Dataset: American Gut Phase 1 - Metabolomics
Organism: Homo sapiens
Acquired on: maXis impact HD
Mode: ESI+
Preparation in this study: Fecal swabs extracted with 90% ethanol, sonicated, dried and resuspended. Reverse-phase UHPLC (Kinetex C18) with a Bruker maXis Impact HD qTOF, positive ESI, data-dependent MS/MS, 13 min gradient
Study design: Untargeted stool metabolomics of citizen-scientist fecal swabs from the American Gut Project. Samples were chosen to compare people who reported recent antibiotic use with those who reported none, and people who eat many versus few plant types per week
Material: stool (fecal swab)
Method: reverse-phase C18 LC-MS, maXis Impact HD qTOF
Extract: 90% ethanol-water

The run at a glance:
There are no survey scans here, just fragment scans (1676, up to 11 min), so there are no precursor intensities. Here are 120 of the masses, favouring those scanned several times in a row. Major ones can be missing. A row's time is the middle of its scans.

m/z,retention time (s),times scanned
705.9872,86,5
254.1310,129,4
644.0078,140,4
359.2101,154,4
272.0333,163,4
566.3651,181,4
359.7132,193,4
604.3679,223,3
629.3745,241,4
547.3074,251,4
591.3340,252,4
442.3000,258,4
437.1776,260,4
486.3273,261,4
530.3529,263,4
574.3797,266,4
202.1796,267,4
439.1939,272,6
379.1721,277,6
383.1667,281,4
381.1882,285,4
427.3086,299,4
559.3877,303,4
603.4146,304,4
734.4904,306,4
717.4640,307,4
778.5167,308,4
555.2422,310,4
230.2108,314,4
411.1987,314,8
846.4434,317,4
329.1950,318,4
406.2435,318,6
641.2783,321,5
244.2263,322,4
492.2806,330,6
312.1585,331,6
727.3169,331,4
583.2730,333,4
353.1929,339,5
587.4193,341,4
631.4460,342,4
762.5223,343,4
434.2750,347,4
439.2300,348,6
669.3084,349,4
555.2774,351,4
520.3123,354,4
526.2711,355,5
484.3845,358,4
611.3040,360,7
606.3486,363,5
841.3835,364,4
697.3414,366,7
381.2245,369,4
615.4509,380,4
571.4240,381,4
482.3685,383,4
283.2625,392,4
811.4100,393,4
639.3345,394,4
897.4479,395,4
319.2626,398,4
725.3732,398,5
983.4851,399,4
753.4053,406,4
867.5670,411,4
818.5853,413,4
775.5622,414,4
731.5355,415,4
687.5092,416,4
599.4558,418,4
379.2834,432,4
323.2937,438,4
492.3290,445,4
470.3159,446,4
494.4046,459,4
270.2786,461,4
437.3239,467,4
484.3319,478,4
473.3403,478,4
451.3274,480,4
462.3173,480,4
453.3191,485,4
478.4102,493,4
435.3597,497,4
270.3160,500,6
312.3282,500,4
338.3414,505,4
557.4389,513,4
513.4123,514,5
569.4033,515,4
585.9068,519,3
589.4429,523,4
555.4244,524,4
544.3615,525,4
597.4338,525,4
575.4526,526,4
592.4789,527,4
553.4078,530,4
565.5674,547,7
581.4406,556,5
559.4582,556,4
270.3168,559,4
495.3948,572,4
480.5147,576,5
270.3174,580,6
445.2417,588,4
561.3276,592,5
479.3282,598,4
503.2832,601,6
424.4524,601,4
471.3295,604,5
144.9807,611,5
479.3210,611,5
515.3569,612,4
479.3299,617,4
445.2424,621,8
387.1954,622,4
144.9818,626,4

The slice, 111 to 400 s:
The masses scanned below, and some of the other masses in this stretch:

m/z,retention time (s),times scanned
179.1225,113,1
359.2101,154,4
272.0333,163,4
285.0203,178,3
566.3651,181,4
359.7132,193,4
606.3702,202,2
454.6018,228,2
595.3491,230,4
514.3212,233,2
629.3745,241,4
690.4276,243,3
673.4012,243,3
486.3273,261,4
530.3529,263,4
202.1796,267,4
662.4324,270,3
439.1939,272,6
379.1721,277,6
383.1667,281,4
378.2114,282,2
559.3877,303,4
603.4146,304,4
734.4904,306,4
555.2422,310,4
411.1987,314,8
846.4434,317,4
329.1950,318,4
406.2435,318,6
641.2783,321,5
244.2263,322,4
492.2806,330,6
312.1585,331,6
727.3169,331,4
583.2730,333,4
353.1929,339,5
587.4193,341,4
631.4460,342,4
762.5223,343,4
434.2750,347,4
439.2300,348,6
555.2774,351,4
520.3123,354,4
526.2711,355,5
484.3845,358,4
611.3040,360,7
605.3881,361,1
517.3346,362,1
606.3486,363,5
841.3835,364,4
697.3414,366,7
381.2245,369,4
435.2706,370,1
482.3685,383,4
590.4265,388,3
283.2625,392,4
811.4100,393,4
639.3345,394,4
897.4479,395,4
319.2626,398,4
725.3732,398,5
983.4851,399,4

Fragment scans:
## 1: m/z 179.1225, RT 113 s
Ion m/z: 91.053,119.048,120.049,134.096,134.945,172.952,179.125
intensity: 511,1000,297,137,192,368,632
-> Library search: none. Formula: undetermined. Losses from the precursor: C3H9N to 120.049.

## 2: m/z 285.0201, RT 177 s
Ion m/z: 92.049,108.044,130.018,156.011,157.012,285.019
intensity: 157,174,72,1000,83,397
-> Sulfachloropyridazine, C10H9ClN4O2S, [M+H]+, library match (level 2). SMILES Nc1ccc(S(=O)(=O)Nc2ccc(Cl)nn2)cc1 The isomer Sulfaclozine (Nc1ccc(S(=O)(=O)Nc2cncc(Cl)n2)cc1) fits about as well. (Benzenoids / Benzene and substituted derivatives).
Assigned peaks:
92.049 C6H6N+
108.044 C6H6NO+
156.011 C6H6NO2S+
285.019 precursor

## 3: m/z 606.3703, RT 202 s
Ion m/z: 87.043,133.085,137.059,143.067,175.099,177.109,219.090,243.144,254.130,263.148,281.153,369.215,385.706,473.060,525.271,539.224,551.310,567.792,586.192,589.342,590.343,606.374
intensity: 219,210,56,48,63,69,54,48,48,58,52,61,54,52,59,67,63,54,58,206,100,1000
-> Best formula C30H53N3O8 as [M+Na]+; not identified further.
Assigned peaks:
137.059 C8H9O2+
143.067 C5H12NaO3+
175.099 C11H13NO+•
263.148 C12H23O6+
281.153 C19H21O2+
369.215 C20H30N2NaO3+
589.342 C30H50N2NaO8+
606.374 precursor

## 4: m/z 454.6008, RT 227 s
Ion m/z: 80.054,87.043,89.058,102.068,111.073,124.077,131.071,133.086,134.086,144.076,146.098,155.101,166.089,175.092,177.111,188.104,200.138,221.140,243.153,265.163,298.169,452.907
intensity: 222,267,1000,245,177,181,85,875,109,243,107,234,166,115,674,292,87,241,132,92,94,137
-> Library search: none. Formula: undetermined. By mass alone: 144.076 C5H10N3O2+, 131.071 C6H11O3+, 87.043 C4H7O2+.

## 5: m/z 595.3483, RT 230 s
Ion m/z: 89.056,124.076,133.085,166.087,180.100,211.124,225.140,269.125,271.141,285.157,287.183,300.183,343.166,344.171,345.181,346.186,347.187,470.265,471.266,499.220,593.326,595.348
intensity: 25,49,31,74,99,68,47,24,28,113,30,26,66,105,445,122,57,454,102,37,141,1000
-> Tentative composition C33H47N4O6+. Class: Tetrapyrroles and derivatives.
Assigned peaks:
124.076 C7H10NO+
285.157 C14H23NO5+•
343.166 C19H23N2O4+
344.171 C19H24N2O4+•
345.181 C19H25N2O4+
471.266 C30H35N2O3+
595.348 precursor

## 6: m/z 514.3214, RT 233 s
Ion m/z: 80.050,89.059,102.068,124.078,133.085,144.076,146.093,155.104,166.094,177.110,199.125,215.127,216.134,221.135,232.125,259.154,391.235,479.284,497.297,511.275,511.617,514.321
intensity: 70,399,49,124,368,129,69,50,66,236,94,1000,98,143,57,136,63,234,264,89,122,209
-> Likely formula C23H44O11 ([M+NH4]+, ion C23H48NO11+).
Assigned peaks:
89.059 C4H9O2+
133.085 C6H13O3+
215.127 C11H19O4+
259.154 C13H23O5+
479.284 C23H43O10+
497.297 C23H45O11+
514.321 precursor
Structure candidates for C23H44O11 [M+NH4]+, most likely first:
O=C(O)CCCCCCCC(=O)OCCOCCOCCOCCOCCOCCOCCO (in silico): 20%
other: 80%

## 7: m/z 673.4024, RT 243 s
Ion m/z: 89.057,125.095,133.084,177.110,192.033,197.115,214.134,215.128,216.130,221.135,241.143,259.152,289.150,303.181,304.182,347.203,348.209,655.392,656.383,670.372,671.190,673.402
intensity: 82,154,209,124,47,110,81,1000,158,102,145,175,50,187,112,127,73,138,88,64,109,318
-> Composition C31H61O15+; not identified further.
Assigned peaks:
125.095 C8H13O+
215.128 C11H19O4+
241.143 C13H21O4+
259.152 C13H23O5+
303.181 C15H27O6+
304.182 C22H24O+•
655.392 C31H59O14+
673.402 precursor

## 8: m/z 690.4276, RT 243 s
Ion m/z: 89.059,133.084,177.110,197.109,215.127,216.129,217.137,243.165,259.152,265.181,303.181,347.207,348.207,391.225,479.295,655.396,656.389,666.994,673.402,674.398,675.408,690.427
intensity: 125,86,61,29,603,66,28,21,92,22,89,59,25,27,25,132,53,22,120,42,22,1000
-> Likely formula C31H60O15 ([M+NH4]+, ion C31H64NO15+).
Assigned peaks:
89.059 C4H9O2+
215.127 C11H19O4+
259.152 C13H23O5+
303.181 C15H27O6+
347.207 C17H31O7+
673.402 C31H61O15+
674.398 C30H60NO15+
690.427 precursor
Structure candidates for C31H60O15 [M+NH4]+, most likely first:
O=C(O)CCCCCCCC(=O)OCCOCCOCCOCCOCCOCCOCCOCCOCCOCCOCCO (in silico): 19%
other: 81%

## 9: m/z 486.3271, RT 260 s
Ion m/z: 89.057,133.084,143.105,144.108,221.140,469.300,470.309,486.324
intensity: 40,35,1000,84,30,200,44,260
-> Likely formula C22H44O10 ([M+NH4]+, ion C22H48NO10+).
Assigned peaks:
143.105 C8H15O2+
469.300 C22H45O10+
486.324 precursor
Structure candidates for C22H44O10 [M+NH4]+, most likely first:
CCCCCC(=O)OCCOCCOCCOCCOCCOCCOCCOCCO: 45%
other: 55%

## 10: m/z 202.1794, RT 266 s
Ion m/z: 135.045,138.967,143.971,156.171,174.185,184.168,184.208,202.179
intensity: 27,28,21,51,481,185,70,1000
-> Likely formula C11H23NO2 ([M+H]+, ion C11H24NO2+).
Assigned peaks:
174.185 C10H24NO+
184.168 C11H22NO+
202.179 precursor
Structure candidates for C11H23NO2 [M+H]+, most likely first:
CCCCCCCCN(C=O)CCO (in silico): 18%
other: 82%

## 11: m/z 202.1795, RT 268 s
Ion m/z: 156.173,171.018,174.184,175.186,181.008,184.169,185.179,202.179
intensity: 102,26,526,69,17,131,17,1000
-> Likely formula C11H23NO2 ([M+H]+, ion C11H24NO2+).
Assigned peaks:
174.184 C10H24NO+
184.169 C11H22NO+
202.179 precursor
Structure candidates for C11H23NO2 [M+H]+, most likely first:
CCCCCCCCN(C=O)CCO (in silico): 18%
other: 82%

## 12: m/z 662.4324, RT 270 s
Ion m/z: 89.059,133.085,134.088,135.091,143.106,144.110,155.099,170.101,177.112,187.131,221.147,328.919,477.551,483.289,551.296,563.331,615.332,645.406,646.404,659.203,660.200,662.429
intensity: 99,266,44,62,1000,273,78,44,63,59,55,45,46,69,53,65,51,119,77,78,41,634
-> Composition C30H64NO14+; not identified further.
Assigned peaks:
89.059 C4H9O2+
133.085 C6H13O3+
143.106 C8H15O2+
187.131 C10H19O3+
645.406 C30H61O14+
662.429 precursor

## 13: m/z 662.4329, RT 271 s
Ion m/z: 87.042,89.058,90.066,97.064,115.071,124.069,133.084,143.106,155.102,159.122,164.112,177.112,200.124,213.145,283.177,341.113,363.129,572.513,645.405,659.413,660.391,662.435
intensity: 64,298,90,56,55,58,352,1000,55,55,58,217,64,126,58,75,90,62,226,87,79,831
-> Composition C30H64NO14+; not identified further.
Assigned peaks:
97.064 C6H9O+
143.106 C8H15O2+
363.129 C15H23O10+
645.405 C30H61O14+
662.435 precursor

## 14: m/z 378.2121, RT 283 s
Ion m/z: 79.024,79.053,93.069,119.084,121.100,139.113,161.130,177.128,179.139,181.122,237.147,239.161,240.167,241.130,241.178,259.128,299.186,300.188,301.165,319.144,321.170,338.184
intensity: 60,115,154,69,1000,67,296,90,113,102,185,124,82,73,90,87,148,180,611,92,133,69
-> Likely formula C17H28O8 ([M+NH4]+, ion C17H32NO8+). Class: Carboxylic acids and derivatives.
Assigned peaks:
93.069 C7H9+
121.100 C9H13+
177.128 C12H17O+
181.122 C11H17O2+
237.147 C14H21O3+
241.178 C14H25O3+
299.186 C16H27O5+
301.165 C15H25O6+
Structure candidates for C17H28O8 [M+NH4]+, most likely first:
[5-acetyloxy-3,3-bis(2-acetyloxyethyl)pentyl] acetate, CC(=O)OCCC(CCOC(C)=O)(CCOC(C)=O)CCOC(C)=O: 14%
4,6,8-triacetyloxynonan-2-yl acetate, CC(=O)OC(C)CC(CC(CC(C)OC(C)=O)OC(C)=O)OC(C)=O: 11%
[(2R,3R,4R,5S)-3,4,5-triacetyloxynonan-2-yl] acetate, CCCCC(OC(C)=O)C(OC(C)=O)C(OC(C)=O)C(C)OC(C)=O: 6%
CC(=O)OCC(CCCCCC(COC(C)=O)OC(C)=O)OC(C)=O (in silico): 3%
other: 66%

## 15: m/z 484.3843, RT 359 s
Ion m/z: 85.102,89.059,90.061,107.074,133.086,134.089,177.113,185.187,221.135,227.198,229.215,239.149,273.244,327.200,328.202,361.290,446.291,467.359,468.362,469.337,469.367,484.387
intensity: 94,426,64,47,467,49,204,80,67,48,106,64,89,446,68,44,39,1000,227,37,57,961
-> Composition C24H54NO8+; not identified further.
Assigned peaks:
85.102 C6H13+
89.059 C4H9O2+
133.086 C6H13O3+
229.215 C14H29O2+
239.149 C10H23O6+
327.200 C14H31O8+
467.359 C24H51O8+
484.387 precursor

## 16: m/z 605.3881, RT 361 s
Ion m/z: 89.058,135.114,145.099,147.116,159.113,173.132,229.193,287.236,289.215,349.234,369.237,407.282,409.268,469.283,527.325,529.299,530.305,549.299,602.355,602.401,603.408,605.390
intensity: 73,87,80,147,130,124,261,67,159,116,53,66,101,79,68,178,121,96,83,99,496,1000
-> Composition C29H58NaO11+; not identified further. This ion alone may not settle the call.

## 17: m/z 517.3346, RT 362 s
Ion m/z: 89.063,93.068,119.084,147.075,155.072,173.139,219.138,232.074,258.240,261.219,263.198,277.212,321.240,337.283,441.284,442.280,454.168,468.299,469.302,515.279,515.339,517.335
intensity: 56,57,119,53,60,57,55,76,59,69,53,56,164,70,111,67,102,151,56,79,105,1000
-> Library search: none. Formula: undetermined. By mass alone: 147.075 C5H11N2O3+.

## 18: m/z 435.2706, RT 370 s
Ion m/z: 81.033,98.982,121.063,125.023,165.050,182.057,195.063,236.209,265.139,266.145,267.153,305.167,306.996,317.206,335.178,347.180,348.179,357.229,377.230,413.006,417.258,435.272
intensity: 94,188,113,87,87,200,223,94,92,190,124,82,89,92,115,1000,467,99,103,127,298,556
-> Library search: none. Formula: undetermined. Losses from the precursor: H2O to 417.258.

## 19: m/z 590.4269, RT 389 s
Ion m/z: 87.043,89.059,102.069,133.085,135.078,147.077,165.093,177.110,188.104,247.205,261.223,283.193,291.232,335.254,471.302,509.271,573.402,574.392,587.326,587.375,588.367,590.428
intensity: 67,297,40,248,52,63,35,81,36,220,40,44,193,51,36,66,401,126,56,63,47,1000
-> Composition C31H60NO9+; not identified further.
Assigned peaks:
247.205 C17H27O+
283.193 C19H25NO+•
291.232 C19H31O2+
573.402 C31H57O9+
574.392 C30H56NO9+
590.428 precursor

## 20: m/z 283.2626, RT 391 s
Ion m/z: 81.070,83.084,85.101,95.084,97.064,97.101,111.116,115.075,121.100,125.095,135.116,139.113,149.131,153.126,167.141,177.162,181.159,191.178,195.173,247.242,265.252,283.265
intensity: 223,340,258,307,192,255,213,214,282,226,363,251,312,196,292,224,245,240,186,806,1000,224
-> Composition C18H35O2+; not identified further.
Assigned peaks:
81.070 C6H9+
85.101 C6H13+
95.084 C7H11+
97.064 C6H9O+
97.101 C7H13+
111.116 C8H15+
115.075 C6H11O2+
121.100 C9H13+
125.095 C8H13O+
135.116 C10H15+
153.126 C10H17O+
181.159 C12H21O+
195.173 C13H23O+
247.242 C18H31+
265.252 C18H33O+
283.265 precursor

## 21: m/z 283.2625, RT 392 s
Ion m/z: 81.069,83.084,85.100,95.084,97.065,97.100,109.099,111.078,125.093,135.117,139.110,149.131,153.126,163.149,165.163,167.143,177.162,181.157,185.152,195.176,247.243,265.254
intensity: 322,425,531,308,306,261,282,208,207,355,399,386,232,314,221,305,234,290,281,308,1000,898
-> Composition C18H35O2+; not identified further.
Assigned peaks:
83.084 C6H11+
85.100 C6H13+
97.065 C6H9O+
135.117 C10H15+
149.131 C11H17+
165.163 C12H21+
167.143 C11H19O+
181.157 C12H21O+
185.152 C11H21O2+
247.243 C18H31+
265.254 C18H33O+

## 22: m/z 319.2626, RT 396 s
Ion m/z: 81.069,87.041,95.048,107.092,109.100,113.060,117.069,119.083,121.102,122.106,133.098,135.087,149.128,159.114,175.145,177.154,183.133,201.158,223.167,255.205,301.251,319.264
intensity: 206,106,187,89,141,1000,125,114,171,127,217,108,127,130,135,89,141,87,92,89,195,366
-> Composition C21H35O2+; not identified further.
Assigned peaks:
81.069 C6H9+
95.048 C6H7O+
109.100 C8H13+
113.060 C6H9O2+
117.069 C9H9+
121.102 C9H13+
301.251 C21H33O+
319.264 precursor
Structure candidates for C21H34O2 [M+H]+, most likely first:
3alpha-hydroxy-5alpha-pregnan-20-one, CC(=O)C1CCC2C3CCC4CC(O)CCC4(C)C3CCC12C: 31%
5alpha-pregnan-20beta-ol-3-one, CC(O)C1CCC2C3CCC4CC(=O)CCC4(C)C3CCC12C: 11%
CC1CC2(C)C(CCC3C4CCC(O)C4(C)CCC32)C(C)C1=O: 4%
other: 54%

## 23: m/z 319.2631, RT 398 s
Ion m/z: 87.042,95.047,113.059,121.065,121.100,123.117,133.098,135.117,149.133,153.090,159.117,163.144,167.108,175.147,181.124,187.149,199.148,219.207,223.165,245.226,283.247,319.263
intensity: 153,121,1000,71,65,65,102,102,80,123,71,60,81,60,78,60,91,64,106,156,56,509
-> Composition C21H35O2+; not identified further.
Assigned peaks:
113.059 C6H9O2+
121.065 C8H9O+
123.117 C9H15+
135.117 C10H15+
149.133 C11H17+
153.090 C9H13O2+
159.117 C12H15+
175.147 C13H19+
245.226 C18H29+
319.263 precursor

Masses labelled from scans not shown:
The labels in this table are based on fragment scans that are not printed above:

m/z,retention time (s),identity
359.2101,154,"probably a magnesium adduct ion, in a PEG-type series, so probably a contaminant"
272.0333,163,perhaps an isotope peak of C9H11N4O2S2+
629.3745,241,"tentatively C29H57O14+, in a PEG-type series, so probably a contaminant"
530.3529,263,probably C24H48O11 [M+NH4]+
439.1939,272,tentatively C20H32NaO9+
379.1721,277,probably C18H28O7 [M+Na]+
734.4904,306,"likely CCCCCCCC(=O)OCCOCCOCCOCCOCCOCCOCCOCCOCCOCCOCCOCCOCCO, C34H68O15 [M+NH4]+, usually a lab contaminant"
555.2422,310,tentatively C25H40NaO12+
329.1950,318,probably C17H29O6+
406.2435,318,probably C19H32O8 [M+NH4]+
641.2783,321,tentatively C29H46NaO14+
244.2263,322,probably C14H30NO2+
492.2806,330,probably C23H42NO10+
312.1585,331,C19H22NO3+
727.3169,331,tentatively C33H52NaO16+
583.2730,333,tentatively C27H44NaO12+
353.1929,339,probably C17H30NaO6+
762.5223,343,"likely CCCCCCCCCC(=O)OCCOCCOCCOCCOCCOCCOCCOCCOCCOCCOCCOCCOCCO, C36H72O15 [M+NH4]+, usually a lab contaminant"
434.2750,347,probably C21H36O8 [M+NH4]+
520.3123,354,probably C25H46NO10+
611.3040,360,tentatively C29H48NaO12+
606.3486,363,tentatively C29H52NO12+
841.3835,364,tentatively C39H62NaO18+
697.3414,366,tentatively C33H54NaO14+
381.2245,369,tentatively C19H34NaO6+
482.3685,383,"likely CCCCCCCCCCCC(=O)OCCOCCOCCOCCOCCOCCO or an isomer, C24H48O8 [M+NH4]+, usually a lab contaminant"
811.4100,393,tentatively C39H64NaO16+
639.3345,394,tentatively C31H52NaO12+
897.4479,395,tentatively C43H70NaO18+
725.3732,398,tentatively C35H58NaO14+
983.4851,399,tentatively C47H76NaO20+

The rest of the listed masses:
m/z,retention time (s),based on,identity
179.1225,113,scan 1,unknown
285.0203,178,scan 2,"putatively Sulfachloropyridazine or an isomer, C10H9ClN4O2S [M+H]+, often an added standard"
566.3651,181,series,"likely a PEG-type polymer or detergent, in a series with steps of C2H4O"
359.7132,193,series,"likely a PEG-type polymer or detergent, in a series with steps of C2H4O"
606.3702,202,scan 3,probably C30H53N3O8 [M+Na]+
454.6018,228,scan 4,unknown
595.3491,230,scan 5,tentatively C33H47N4O6+
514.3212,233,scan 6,probably C23H44O11 [M+NH4]+
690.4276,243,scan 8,probably C31H60O15 [M+NH4]+
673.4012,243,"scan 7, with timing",probably [M+H]+ of the molecule that gives 690.4276 (C31H60O15)
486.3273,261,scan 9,probably C22H44O10 [M+NH4]+
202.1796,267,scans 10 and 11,probably C11H23NO2 [M+H]+
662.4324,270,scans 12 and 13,C30H64NO14+
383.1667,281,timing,probably [M+Na]+ of the molecule that gives 378.2114 (C17H28O8)
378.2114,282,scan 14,probably C17H28O8 [M+NH4]+
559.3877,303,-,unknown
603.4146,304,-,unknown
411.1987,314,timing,probably [M+Na]+ of the molecule that gives 406.2435 (C19H32O8)
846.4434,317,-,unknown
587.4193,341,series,"likely a PEG-type polymer or detergent, in a series with steps of C2H4O"
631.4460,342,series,"likely a PEG-type polymer or detergent, in a series with steps of C2H4O"
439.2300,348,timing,probably [M+Na]+ of the molecule that gives 434.2750 (C21H36O8)
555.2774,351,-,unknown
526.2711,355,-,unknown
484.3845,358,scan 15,C24H54NO8+
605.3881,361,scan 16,probably C29H58NaO11+
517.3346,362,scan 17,unknown
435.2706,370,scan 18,unknown
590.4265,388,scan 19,"C31H60NO9+, in a PEG-type series, so probably a contaminant"
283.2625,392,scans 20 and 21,C18H35O2+
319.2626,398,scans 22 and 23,C21H35O2+

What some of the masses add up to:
- At 243 s, 2 masses probably come from one molecule, C31H60O15: 690.4276 [M+NH4]+ and 673.4012 [M+H]+.
- At 282 s, 2 masses probably come from one molecule, C17H28O8: 378.2114 [M+NH4]+ and 383.1667 [M+Na]+.
- At 318 s, 2 masses probably come from one molecule, C19H32O8: 406.2435 [M+NH4]+ and 411.1987 [M+Na]+.
- At 347 s, 2 masses probably come from one molecule, C21H36O8: 434.2750 [M+NH4]+ and 439.2300 [M+Na]+.